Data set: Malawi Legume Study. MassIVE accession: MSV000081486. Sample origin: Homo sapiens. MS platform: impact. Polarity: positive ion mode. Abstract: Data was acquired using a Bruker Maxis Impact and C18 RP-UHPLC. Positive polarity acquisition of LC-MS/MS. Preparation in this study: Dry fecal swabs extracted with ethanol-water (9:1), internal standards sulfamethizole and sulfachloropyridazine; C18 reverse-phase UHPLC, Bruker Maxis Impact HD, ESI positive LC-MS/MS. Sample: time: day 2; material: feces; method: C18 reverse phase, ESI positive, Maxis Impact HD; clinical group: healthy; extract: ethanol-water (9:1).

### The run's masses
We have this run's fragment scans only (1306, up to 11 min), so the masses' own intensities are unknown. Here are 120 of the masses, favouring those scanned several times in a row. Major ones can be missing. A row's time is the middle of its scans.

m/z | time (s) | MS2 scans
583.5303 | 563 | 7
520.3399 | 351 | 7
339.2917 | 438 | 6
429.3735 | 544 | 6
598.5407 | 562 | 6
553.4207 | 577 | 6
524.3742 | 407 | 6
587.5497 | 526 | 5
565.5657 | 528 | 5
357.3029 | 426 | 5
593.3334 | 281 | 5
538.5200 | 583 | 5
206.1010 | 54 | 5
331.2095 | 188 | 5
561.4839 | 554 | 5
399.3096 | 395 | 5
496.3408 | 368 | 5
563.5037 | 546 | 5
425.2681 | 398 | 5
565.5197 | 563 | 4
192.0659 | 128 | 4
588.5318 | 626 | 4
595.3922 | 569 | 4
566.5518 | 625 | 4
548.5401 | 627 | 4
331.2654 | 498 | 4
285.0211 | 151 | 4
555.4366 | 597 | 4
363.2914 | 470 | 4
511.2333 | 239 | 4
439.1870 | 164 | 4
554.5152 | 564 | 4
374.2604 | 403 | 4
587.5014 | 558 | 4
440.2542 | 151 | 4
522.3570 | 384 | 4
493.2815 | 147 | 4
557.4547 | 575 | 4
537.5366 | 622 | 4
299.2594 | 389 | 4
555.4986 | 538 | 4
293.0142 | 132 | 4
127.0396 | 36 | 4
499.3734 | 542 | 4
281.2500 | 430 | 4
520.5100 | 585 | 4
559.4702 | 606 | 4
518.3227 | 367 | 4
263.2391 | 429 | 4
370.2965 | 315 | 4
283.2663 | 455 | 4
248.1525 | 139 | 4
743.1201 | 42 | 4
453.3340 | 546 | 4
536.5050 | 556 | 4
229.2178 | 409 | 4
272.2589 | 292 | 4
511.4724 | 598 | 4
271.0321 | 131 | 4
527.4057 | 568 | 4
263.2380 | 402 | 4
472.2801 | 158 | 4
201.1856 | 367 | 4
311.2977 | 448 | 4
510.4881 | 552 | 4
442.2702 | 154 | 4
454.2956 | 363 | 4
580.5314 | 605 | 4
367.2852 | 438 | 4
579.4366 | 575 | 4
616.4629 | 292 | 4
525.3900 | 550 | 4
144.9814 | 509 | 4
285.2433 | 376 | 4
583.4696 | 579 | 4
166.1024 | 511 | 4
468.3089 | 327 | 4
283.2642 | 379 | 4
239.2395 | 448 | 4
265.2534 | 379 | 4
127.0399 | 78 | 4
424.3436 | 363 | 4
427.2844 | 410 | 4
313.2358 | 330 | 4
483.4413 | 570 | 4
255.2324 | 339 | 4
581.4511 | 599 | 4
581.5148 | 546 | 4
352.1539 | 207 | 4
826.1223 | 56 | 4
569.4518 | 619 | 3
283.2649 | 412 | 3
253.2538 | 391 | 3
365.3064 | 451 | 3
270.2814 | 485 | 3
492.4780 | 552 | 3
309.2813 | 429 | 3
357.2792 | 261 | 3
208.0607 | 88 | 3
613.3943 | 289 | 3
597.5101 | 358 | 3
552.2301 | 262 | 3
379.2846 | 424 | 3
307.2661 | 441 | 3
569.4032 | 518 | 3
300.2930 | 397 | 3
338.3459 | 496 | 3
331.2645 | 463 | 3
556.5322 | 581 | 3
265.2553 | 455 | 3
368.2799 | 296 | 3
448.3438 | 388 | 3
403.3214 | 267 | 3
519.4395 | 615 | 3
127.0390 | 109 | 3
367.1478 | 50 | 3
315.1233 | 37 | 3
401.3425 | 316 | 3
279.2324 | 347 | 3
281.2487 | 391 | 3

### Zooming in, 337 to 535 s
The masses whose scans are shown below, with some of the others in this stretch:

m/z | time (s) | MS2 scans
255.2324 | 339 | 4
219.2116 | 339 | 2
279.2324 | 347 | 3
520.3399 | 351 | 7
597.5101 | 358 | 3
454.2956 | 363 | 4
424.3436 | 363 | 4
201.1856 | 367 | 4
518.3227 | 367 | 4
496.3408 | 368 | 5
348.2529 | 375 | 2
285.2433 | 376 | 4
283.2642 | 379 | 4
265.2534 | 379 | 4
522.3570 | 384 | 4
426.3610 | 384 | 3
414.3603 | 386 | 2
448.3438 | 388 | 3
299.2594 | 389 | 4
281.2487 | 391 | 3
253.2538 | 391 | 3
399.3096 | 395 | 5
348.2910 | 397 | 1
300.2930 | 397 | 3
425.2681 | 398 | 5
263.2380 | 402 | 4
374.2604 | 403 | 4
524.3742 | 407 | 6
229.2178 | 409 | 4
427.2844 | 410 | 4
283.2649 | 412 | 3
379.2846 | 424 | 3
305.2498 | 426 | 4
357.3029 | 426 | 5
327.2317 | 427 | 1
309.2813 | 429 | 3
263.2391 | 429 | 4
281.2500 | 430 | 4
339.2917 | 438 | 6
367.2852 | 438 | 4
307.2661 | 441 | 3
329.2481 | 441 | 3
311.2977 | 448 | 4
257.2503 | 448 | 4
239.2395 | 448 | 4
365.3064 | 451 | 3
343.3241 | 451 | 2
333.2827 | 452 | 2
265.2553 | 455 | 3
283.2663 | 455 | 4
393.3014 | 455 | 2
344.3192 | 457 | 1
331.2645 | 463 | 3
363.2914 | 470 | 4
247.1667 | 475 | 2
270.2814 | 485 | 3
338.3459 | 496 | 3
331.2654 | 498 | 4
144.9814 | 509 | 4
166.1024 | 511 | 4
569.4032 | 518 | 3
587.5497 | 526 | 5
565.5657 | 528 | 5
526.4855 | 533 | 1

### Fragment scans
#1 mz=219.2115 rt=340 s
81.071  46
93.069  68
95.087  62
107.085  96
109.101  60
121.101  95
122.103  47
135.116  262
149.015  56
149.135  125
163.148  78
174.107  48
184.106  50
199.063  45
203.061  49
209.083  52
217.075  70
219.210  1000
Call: Composition C16H27+; not identified further.
Peak assignments:
- 81.071 C6H9+
- 93.069 C7H9+
- 95.087 C7H11+
- 107.085 C8H11+
- 109.101 C8H13+
- 121.101 C9H13+ loss of C7H14
- 135.116 C10H15+ loss of C6H12
- 149.135 C11H17+ loss of C5H10
- 163.148 C12H19+ loss of C4H8
- 219.210 C16H27+ precursor
Ranked candidates for C16H26 [M+H]+:
- 4,8,12-trimethyltrideca 1,3,7,11-tetraene, C=CC=C(C)CCC=C(C)CCC=C(C)C 0.15
- C=C1CCC23C(C)CCC(C(C)C)C2C13C 0.04
- 3,7,7,10-tetramethyltricyclo[6.4.0.01,3]dodec-9-ene, CC1=CC2C(C)(C)CCCC3(C)CC23CC1 0.03
- not listed 0.78

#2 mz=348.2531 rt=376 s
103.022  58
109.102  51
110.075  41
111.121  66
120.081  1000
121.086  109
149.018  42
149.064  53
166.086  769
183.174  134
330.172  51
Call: Composition C21H34NO3+; not identified further. Class: Carboxylic acids and derivatives.
Peak assignments:
- 109.102 C8H13+
- 120.081 C8H10N+
- 166.086 C9H12NO2+
- 183.174 C12H23O+

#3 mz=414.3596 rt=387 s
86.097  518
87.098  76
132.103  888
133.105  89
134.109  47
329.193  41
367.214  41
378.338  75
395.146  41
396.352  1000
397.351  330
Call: Composition C24H48NO4+; not identified further. Class: Carboxylic acids and derivatives.
Peak assignments:
- 86.097 C5H12N+
- 132.103 C6H14NO2+
- 378.338 C24H44NO2+ loss of 2 H2O
- 396.352 C24H46NO3+ loss of H2O

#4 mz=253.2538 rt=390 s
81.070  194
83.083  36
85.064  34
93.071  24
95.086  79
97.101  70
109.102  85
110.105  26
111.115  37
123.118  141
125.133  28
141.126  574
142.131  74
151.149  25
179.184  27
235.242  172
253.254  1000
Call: Composition C17H33O+; not identified further.
Peak assignments:
- 81.070 C6H9+
- 85.064 C5H9O+
- 93.071 C7H9+
- 95.086 C7H11+
- 97.101 C7H13+
- 109.102 C8H13+
- 123.118 C9H15+
- 125.133 C9H17+
- 141.126 C9H17O+
- 151.149 C11H19+
- 235.242 C17H31+ loss of H2O
- 253.254 C17H33O+ precursor

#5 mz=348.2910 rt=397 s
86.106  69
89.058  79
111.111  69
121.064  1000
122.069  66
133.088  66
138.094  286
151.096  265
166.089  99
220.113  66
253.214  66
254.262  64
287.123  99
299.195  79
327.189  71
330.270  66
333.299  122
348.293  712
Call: Composition C22H38NO2+; not identified further. Class: Phenols.
Peak assignments:
- 121.064 C8H9O+
- 348.293 C22H38NO2+ precursor

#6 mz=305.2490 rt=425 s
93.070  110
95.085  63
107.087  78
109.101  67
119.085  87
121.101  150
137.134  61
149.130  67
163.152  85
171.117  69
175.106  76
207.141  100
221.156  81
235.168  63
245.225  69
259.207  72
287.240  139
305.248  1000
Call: A weak lead: FA 20:4, C20H32O2, [M+H]+.
Peak assignments:
- 93.070 C7H9+
- 95.085 C7H11+
- 107.087 C8H11+
- 109.101 C8H13+
- 119.085 C9H11+
- 121.101 C9H13+
- 137.134 C10H17+
- 221.156 C14H21O2+ loss of C6H12
- 235.168 C15H23O2+ loss of C5H10
- 245.225 C18H29+ loss of C2H4O2
- 259.207 C18H27O+ loss of C2H6O
- 287.240 C20H31O+ loss of H2O
- 305.248 C20H33O2+ precursor

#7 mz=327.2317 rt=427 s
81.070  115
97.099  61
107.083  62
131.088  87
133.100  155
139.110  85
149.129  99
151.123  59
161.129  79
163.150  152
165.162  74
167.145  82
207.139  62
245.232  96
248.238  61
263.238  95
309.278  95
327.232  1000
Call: Elutes with scan 6, and together they fit one molecule, C20H32O2, as [M+H]+ there and [M+Na]+ here. That would make the ion C20H32NaO2+.
Peak assignments:
- 81.070 C6H9+
- 139.110 C7H16NaO+
- 163.150 C12H19+
- 167.145 C11H19O+
- 207.139 C13H19O2+
- 263.238 C18H31O+ loss of C2HNaO
- 327.232 C20H32NaO2+ precursor

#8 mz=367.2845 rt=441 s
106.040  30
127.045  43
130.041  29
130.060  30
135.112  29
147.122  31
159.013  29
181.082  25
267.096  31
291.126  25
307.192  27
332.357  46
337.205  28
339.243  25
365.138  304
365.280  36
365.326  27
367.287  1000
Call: Tentative composition C20H40NaO4+. This ion alone may not settle the call.

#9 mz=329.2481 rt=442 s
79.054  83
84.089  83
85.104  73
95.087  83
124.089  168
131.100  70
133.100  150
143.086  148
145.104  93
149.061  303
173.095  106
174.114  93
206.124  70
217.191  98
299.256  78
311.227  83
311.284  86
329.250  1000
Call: Low-mass fragments fit 143.086 C11H11+, 95.087 C7H11+.

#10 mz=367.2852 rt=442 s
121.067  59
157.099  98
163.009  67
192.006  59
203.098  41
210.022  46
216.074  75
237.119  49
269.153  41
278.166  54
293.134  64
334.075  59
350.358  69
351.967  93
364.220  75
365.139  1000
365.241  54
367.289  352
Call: Tentative composition C20H40NaO4+. This ion alone may not settle the call. Much of the strong signal is not assigned to this ion.

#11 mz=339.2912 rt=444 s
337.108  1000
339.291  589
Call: Tentative composition C21H39O3+. A better scan would help confirm this. Much of the strong signal is not assigned to this ion.

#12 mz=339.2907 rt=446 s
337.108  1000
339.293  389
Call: Tentative composition C21H39O3+. A better scan would help confirm this. Much of the strong signal is not assigned to this ion.

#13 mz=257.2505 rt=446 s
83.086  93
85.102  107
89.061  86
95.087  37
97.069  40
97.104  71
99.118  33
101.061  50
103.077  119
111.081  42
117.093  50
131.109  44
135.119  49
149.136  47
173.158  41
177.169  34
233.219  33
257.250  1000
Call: Composition C16H33O2+; not identified further. A better scan would help confirm this.
Peak assignments:
- 83.086 C6H11+
- 85.102 C6H13+
- 95.087 C7H11+
- 99.118 C7H15+
- 101.061 C5H9O2+
- 103.077 C5H11O2+
- 111.081 C7H11O+
- 131.109 C7H15O2+
- 135.119 C10H15+
- 257.250 C16H33O2+ precursor

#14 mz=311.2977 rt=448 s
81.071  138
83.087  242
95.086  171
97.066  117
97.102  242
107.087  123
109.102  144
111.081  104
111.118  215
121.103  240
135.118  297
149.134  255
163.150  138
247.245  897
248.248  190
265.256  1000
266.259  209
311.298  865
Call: Tentative composition C20H39O2+. A better scan would help confirm this.
Peak assignments:
- 81.071 C6H9+
- 83.087 C6H11+
- 95.086 C7H11+
- 97.066 C6H9O+
- 97.102 C7H13+
- 107.087 C8H11+
- 109.102 C8H13+
- 111.081 C7H11O+
- 111.118 C8H15+
- 121.103 C9H13+
- 135.118 C10H15+
- 149.134 C11H17+
- 163.150 C12H19+
- 247.245 C18H31+
- 265.256 C18H33O+ loss of C2H6O
- 311.298 C20H39O2+ precursor

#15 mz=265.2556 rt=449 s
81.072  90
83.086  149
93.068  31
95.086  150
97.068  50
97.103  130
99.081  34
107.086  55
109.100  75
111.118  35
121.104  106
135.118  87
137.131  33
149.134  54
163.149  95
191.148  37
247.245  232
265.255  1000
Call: Composition C18H33O+; not identified further. Class: Fatty Acyls.
Peak assignments:
- 83.086 C6H11+
- 95.086 C7H11+
- 97.103 C7H13+
- 99.081 C6H11O+
- 107.086 C8H11+
- 109.100 C8H13+
- 111.118 C8H15+
- 135.118 C10H15+
- 137.131 C10H17+
- 149.134 C11H17+
- 163.149 C12H19+
- 247.245 C18H31+ loss of H2O
- 265.255 C18H33O+ precursor

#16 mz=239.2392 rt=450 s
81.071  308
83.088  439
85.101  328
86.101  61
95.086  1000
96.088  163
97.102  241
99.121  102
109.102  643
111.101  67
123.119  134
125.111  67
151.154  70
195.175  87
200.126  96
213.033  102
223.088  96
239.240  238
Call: Likely formula C16H32O2 ([M+H-H2O]+, ion C16H31O+). A better scan would help confirm this.
Peak assignments:
- 81.071 C6H9+
- 85.101 C6H13+
- 95.086 C7H11+
- 97.102 C7H13+
- 109.102 C8H13+
- 195.175 C13H23O+ loss of C3H8
- 239.240 C16H31O+ precursor
Ranked candidates for C16H32O2 [M+H-H2O]+:
- Palmitic acid, CCCCCCCCCCCCCCCC(=O)O 0.42
- 2,3-dimethyltetradecanoic acid, CCCCCCCCCCCC(C)C(C)C(=O)O 0.03
- not listed 0.55

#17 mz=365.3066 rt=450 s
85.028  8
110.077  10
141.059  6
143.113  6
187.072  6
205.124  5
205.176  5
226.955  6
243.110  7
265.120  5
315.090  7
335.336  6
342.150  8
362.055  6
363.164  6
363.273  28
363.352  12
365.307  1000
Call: Tentative composition C23H41O3+. A better scan would help confirm this.

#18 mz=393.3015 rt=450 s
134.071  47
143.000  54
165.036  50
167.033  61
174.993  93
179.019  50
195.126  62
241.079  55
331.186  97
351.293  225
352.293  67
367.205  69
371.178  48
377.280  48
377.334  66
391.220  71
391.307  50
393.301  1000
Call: Tentative composition C24H41O4+. A better scan would help confirm this.

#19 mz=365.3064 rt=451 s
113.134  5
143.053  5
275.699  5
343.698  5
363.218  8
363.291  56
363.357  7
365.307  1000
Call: Tentative composition C23H41O3+. A better scan would help confirm this.

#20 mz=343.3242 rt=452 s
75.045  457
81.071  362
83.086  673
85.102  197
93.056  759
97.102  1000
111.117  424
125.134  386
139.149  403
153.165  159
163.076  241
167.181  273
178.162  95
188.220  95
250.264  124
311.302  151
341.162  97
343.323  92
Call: A weak lead: MG O-18:1, C21H42O3, [M+H]+. A better scan would help confirm this.
Peak assignments:
- 75.045 C3H7O2+
- 81.071 C6H9+
- 83.086 C6H11+
- 85.102 C6H13+
- 93.056 C3H9O3+
- 97.102 C7H13+
- 111.117 C8H15+
- 125.134 C9H17+
- 139.149 C10H19+
- 153.165 C11H21+
- 167.181 C12H23+
- 343.323 C21H43O3+ precursor

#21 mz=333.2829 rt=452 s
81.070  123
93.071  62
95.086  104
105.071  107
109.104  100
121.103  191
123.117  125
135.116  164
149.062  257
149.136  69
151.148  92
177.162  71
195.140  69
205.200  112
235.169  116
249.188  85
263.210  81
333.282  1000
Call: Tentative composition C22H37O2+.
Peak assignments:
- 81.070 C6H9+
- 93.071 C7H9+
- 95.086 C7H11+
- 105.071 C8H9+
- 121.103 C9H13+
- 123.117 C9H15+
- 135.116 C10H15+
- 149.062 C9H9O2+
- 151.148 C11H19+
- 195.140 C12H19O2+
- 235.169 C15H23O2+ loss of C7H14
- 333.282 C22H37O2+ precursor

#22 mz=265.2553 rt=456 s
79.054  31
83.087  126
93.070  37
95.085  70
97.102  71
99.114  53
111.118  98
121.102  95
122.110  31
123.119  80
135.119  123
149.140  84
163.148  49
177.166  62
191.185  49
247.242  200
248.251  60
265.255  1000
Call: Probably FA 18:1, C18H34O2, as [M+H-H2O]+.
Peak assignments:
- 79.054 C6H7+
- 83.087 C6H11+
- 93.070 C7H9+
- 95.085 C7H11+
- 97.102 C7H13+
- 111.118 C8H15+
- 121.102 C9H13+
- 123.119 C9H15+
- 163.148 C12H19+
- 247.242 C18H31+ loss of H2O
- 265.255 C18H33O+ precursor

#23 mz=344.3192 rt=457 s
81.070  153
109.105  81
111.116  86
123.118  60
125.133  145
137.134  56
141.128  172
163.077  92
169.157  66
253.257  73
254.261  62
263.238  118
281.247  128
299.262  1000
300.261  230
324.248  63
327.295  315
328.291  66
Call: Likely formula C20H38O3 ([M+NH4]+, ion C20H42NO3+). Class: Fatty Acyls.
Peak assignments:
- 81.070 C6H9+
- 111.116 C8H15+
- 123.118 C9H15+
- 125.133 C9H17+
- 137.134 C10H17+
- 141.128 C9H17O+
- 263.238 C18H31O+
- 281.247 C18H33O2+
- 299.262 C18H35O3+ loss of C2H7N
Ranked candidates for C20H38O3 [M+NH4]+:
- ethyl 10-oxooctadecanoate, CCCCCCCCC(=O)CCCCCCCCC(=O)OCC 0.15
- not listed 0.85

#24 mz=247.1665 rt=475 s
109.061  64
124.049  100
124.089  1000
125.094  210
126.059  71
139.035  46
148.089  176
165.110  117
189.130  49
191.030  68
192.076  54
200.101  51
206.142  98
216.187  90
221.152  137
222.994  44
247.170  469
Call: Composition C12H19N6+; not identified further.
Peak assignments:
- 124.089 C6H10N3+
- 148.089 C8H10N3+ loss of C4H9N3
- 206.142 C10H16N5+ loss of C2H3N
- 221.152 C10H17N6+ loss of C2H2
- 247.170 C12H19N6+ precursor

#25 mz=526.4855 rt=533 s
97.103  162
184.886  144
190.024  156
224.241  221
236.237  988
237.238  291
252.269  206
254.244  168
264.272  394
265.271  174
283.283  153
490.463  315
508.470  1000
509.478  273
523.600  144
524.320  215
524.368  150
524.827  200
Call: Composition C32H64NO4+; not identified further.
Peak assignments:
- 97.103 C7H13+
- 236.237 C16H30N+
- 252.269 C17H34N+
- 264.272 C18H34N+
- 490.463 C32H60NO2+ loss of 2 H2O
- 508.470 C32H62NO3+ loss of H2O

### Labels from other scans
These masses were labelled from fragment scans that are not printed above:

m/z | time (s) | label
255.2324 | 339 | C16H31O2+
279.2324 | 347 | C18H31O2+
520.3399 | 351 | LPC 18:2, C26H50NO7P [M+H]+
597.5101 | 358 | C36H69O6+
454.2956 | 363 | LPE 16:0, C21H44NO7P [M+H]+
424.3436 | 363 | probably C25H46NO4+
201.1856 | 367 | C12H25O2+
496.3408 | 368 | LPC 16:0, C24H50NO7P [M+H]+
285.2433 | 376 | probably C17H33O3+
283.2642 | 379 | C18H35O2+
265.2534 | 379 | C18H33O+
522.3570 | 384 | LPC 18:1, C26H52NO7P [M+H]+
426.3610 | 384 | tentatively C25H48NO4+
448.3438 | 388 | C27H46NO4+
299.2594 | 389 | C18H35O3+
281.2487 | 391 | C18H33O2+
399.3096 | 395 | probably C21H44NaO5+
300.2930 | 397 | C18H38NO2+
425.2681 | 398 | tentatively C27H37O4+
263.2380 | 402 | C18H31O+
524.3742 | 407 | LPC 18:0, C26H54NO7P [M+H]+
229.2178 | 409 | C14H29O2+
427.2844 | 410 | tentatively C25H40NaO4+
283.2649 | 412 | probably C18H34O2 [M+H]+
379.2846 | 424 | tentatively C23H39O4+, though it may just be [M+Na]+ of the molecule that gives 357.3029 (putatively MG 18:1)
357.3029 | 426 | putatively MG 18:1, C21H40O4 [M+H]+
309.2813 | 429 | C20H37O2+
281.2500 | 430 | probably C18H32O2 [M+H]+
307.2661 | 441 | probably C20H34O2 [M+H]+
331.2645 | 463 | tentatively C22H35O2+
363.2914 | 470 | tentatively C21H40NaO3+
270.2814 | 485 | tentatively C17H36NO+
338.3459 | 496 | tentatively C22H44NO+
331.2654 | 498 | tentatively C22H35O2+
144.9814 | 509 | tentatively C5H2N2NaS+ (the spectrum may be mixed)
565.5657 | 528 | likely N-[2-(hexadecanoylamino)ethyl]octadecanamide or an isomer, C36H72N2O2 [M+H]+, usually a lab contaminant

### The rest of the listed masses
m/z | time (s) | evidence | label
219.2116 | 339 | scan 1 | C16H27+
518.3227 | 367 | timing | probably [M+Na]+ of the molecule that gives 496.3408 (LPC 16:0)
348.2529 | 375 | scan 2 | C21H34NO3+
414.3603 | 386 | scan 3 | C24H48NO4+
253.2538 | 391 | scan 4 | C17H33O+
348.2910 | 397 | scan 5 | C22H38NO2+
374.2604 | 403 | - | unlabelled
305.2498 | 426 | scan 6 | tentatively FA 20:4, C20H32O2 [M+H]+
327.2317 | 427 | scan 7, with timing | probably [M+Na]+ of the molecule that gives 305.2498 (tentatively FA 20:4)
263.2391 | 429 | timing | probably [M+H-H2O]+ of the molecule that gives 281.2500 (C18H32O2)
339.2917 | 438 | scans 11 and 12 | tentatively C21H39O3+ (the spectrum may be mixed)
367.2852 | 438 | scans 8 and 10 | tentatively C20H40NaO4+
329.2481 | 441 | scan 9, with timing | probably [M+Na]+ of the molecule that gives 307.2661 (C20H34O2)
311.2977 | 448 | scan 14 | tentatively C20H39O2+
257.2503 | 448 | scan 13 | probably C16H33O2+
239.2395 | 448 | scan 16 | probably C16H32O2 [M+H-H2O]+
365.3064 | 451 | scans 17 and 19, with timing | tentatively C23H41O3+, though it may just be [M+Na]+ of the molecule that gives 343.3241 (tentatively MG O-18:1)
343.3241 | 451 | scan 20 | tentatively MG O-18:1, C21H42O3 [M+H]+
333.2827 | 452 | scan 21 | tentatively C22H37O2+
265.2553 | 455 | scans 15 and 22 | likely FA 18:1, C18H34O2 [M+H-H2O]+
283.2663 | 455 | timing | probably [M+H]+ of the molecule that gives 265.2553 (likely FA 18:1)
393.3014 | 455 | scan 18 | tentatively C24H41O4+
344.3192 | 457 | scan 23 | probably C20H38O3 [M+NH4]+
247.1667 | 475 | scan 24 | C12H19N6+
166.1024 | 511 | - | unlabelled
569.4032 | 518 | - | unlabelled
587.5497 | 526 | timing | probably [M+Na]+ of the molecule that gives 565.5657 (likely N-[2-(hexadecanoylamino)ethyl]octadecanamide or an isomer), usually a lab contaminant
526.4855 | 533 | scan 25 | C32H64NO4+

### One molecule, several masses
- At 368 s, 2 masses probably come from one molecule, LPC 16:0 (C24H50NO7P): 496.3408 [M+H]+ and 518.3227 [M+Na]+.
- At 426 s, 2 masses probably come from one molecule, tentatively FA 20:4 (C20H32O2): 305.2498 [M+H]+ and 327.2317 [M+Na]+.
- At 430 s, 2 masses probably come from one molecule, C18H32O2: 281.2500 [M+H]+ and 263.2391 [M+H-H2O]+.
- At 441 s, 2 masses probably come from one molecule, C20H34O2: 307.2661 [M+H]+ and 329.2481 [M+Na]+.
- At 455 s, 2 masses probably come from one molecule, likely FA 18:1 (C18H34O2): 265.2553 [M+H-H2O]+ and 283.2663 [M+H]+.
- At 528 s, 2 masses probably come from one molecule, likely N-[2-(hexadecanoylamino)ethyl]octadecanamide or an isomer (C36H72N2O2), usually a lab contaminant: 565.5657 [M+H]+ and 587.5497 [M+Na]+.